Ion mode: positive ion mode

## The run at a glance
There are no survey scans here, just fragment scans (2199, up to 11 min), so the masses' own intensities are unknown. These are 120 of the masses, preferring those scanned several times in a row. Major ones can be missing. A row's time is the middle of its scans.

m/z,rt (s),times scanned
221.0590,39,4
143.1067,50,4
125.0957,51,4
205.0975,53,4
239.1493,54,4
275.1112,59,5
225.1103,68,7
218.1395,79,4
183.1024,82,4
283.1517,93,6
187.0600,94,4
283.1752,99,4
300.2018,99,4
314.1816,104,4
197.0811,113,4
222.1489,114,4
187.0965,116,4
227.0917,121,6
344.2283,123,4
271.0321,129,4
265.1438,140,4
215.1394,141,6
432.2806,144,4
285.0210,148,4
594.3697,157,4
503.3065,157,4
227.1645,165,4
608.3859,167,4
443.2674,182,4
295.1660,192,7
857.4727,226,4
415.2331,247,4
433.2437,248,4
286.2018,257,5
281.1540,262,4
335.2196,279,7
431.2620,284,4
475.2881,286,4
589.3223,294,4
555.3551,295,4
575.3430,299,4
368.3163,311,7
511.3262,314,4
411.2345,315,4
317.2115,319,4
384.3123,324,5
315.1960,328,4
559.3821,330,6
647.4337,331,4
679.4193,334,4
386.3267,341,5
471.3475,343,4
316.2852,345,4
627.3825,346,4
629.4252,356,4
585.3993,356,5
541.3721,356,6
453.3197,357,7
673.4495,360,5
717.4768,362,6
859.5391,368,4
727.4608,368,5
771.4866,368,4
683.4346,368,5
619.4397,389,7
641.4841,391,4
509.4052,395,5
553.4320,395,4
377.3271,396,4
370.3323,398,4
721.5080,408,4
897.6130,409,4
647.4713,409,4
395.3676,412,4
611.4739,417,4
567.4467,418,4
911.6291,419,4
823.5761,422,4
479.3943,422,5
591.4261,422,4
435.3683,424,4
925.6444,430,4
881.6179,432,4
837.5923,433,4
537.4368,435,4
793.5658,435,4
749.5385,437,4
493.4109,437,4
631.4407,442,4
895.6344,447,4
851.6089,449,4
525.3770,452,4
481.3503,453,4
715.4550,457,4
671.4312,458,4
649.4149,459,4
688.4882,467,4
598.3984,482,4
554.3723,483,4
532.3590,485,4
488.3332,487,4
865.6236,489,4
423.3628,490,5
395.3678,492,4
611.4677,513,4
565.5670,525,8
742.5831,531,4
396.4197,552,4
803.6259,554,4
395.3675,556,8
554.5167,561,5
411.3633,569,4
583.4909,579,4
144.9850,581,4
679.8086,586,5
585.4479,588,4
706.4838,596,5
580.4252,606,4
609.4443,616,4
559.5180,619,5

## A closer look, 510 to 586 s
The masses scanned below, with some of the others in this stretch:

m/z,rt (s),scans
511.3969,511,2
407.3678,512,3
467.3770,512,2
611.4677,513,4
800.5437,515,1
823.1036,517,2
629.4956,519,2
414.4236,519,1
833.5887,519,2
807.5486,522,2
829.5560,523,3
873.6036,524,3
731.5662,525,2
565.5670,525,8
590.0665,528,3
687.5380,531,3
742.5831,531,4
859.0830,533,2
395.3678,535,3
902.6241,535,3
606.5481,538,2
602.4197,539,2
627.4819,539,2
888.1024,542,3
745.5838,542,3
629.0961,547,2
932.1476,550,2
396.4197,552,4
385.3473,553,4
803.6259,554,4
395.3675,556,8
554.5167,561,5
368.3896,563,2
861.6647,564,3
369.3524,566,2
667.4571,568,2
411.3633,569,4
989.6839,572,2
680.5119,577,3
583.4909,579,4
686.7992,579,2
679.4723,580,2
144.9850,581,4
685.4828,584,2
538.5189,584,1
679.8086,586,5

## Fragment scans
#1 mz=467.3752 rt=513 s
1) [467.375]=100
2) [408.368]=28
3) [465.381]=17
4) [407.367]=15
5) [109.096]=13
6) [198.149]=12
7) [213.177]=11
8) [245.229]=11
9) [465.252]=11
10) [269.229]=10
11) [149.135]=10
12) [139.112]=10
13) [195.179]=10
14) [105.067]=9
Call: Low-mass fragments fit 139.112 C9H15O+.

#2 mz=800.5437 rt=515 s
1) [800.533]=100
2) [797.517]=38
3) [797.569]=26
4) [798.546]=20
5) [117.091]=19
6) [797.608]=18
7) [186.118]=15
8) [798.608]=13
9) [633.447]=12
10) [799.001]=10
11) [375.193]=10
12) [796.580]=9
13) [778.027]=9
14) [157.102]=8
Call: Ion formula probably C43H79NO10P+.

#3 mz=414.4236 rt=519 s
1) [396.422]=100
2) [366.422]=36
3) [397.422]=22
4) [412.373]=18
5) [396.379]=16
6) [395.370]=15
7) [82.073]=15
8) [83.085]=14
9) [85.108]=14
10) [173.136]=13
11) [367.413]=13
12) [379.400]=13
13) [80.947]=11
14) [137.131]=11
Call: Low-mass fragments fit 83.085 C6H11+.

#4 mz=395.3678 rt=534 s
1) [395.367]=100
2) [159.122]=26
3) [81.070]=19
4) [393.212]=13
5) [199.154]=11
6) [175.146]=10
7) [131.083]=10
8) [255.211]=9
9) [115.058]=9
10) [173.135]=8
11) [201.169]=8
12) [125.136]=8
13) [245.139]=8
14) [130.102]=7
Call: Ion formula probably C29H47+.

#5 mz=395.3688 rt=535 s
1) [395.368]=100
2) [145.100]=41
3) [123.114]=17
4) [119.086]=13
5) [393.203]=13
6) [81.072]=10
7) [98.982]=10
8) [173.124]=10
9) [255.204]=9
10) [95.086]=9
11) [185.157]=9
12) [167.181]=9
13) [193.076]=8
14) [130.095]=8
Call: Ion formula C29H47+; adduct and structure open. This scan alone may not settle the call.

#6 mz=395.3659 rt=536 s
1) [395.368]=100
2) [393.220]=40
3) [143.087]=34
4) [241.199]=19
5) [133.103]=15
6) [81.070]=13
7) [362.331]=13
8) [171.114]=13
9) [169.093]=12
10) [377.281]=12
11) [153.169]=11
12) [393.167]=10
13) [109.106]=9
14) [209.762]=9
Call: Ion formula C29H47+; adduct and structure open. This scan alone may not settle the call. Much of the strong signal is not assigned to this ion.

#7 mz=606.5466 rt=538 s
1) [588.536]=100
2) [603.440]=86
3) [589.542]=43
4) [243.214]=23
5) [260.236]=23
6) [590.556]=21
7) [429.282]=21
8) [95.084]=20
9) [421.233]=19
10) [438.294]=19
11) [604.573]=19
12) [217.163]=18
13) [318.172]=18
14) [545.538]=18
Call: Likely formula C38H71NO4 ([M+H]+, ion C38H72NO4+). Much of the strong signal is not assigned to this ion.

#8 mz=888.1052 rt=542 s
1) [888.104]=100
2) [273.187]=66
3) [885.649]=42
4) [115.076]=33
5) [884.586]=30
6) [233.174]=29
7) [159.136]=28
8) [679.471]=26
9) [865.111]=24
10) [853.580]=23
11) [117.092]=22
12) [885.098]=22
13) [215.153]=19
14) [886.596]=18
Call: Low-mass fragments fit 115.076 C6H11O2+.

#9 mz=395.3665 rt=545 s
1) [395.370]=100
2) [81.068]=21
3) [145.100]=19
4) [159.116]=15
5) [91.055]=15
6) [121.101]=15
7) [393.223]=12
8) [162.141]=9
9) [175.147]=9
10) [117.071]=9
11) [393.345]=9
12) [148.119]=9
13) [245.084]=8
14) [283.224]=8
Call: Low-mass fragments fit 159.116 C12H15+, 145.100 C11H13+, 121.101 C9H13+.

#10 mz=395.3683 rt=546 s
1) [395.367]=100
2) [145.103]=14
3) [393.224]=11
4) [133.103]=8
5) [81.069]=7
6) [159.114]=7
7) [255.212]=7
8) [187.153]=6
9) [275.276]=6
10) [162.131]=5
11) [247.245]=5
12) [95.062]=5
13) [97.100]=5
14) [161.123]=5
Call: Ion formula C29H47+; adduct and structure open. This scan alone may not settle the call.

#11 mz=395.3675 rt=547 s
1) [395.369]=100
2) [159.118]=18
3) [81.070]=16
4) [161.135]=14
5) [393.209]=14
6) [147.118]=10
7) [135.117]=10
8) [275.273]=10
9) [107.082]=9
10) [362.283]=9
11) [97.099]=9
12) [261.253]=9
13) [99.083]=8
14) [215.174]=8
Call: Ion formula C29H47+; adduct and structure open. This scan alone may not settle the call.

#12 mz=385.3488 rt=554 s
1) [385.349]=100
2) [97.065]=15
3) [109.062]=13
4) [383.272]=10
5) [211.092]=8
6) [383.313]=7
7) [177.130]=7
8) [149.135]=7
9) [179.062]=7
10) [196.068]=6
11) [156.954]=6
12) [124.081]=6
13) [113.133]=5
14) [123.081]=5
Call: Low-mass fragments fit 97.065 C6H9O+.

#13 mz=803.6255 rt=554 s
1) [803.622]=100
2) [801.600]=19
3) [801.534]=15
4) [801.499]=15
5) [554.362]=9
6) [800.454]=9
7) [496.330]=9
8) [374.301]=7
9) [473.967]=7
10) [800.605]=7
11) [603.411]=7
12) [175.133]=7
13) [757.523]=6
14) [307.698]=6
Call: Not annotated.

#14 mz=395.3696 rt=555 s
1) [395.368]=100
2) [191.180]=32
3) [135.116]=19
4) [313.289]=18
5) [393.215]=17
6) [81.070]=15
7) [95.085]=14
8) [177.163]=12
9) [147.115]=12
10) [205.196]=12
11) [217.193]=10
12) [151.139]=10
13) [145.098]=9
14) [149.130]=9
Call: Low-mass fragments fit 135.116 C10H15+, 95.085 C7H11+, 81.070 C6H9+.

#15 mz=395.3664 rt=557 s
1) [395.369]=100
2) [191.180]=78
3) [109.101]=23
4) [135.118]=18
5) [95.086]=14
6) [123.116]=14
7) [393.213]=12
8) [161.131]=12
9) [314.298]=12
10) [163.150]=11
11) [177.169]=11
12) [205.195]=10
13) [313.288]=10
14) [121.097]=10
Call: Ion formula C29H47+; adduct and structure open. This scan alone may not settle the call.
Peak formulas, by exact mass:
  395.369 C29H47+ (precursor)
  313.288 C23H37+ loss of C6H10
  205.195 C15H25+
  191.180 C14H23+
  135.118 C10H15+
  123.116 C9H15+
  109.101 C8H13+
  95.086 C7H11+

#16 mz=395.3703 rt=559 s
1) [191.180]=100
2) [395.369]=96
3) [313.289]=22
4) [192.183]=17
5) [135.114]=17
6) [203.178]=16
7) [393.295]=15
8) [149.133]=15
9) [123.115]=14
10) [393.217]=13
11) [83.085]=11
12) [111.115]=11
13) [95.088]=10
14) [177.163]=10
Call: Low-mass fragments fit 149.133 C11H17+, 83.085 C6H11+.

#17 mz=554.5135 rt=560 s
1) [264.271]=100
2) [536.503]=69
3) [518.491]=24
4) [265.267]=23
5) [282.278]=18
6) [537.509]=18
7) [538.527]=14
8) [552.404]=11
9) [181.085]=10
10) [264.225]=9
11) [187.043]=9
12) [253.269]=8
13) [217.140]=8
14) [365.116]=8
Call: Ion formula C34H68NO4+; adduct and structure open.

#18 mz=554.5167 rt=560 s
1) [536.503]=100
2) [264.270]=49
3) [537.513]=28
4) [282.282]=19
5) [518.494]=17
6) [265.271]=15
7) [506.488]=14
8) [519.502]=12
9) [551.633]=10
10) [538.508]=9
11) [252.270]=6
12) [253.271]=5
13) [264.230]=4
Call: Tentatively the lipid Cer 34:1;O3 (C34H67NO4, [M+H]+). This scan alone may not settle the call.
Peak formulas, by exact mass:
  536.503 C34H66NO3+ loss of H2O
  518.494 C34H64NO2+ loss of 2 H2O

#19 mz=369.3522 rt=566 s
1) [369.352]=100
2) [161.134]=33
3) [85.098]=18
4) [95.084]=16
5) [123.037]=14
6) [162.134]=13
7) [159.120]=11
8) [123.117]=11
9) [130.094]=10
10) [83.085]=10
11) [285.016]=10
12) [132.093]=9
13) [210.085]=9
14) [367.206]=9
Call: Ion formula C27H45+; adduct and structure open. This scan alone may not settle the call.

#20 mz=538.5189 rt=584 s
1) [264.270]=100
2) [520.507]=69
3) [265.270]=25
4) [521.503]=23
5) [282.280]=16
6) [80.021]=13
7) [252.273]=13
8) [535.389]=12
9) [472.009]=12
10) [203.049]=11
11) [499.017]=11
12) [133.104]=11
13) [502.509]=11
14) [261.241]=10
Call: Lipid: Cer 18:1;O2/16:0 (C34H67NO3, [M+H]+).
Peak formulas, by exact mass:
  520.507 C34H66NO2+ loss of H2O
  282.280 C18H36NO+
  261.241 C15H33O3+

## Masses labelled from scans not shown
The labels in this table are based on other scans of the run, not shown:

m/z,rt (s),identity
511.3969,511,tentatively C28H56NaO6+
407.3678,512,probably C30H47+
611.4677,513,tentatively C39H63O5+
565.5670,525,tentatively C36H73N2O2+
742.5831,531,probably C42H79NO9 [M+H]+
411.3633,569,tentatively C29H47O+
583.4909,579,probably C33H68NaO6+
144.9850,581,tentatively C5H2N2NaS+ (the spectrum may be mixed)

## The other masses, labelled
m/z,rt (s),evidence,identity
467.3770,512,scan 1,no label
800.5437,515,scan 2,tentatively C43H79NO10P+
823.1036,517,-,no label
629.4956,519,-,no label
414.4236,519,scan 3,no label
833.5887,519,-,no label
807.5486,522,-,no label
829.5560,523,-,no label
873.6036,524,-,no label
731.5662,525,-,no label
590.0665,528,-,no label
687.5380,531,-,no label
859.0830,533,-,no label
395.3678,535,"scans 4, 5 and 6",tentatively C29H47+
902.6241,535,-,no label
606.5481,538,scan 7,probably C38H71NO4 [M+H]+ (the spectrum may be mixed)
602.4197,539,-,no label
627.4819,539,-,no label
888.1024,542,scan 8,no label
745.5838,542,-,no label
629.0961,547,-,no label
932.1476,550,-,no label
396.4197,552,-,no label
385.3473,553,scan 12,no label
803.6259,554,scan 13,no label
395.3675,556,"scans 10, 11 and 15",probably C29H47+
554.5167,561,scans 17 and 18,"tentatively Cer 34:1;O3, C34H67NO4 [M+H]+"
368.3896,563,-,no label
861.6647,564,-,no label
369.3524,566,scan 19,probably C27H45+
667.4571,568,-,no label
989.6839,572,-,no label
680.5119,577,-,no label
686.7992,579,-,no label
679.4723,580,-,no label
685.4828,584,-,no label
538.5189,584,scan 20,"Cer 18:1;O2/16:0, C34H67NO3 [M+H]+"
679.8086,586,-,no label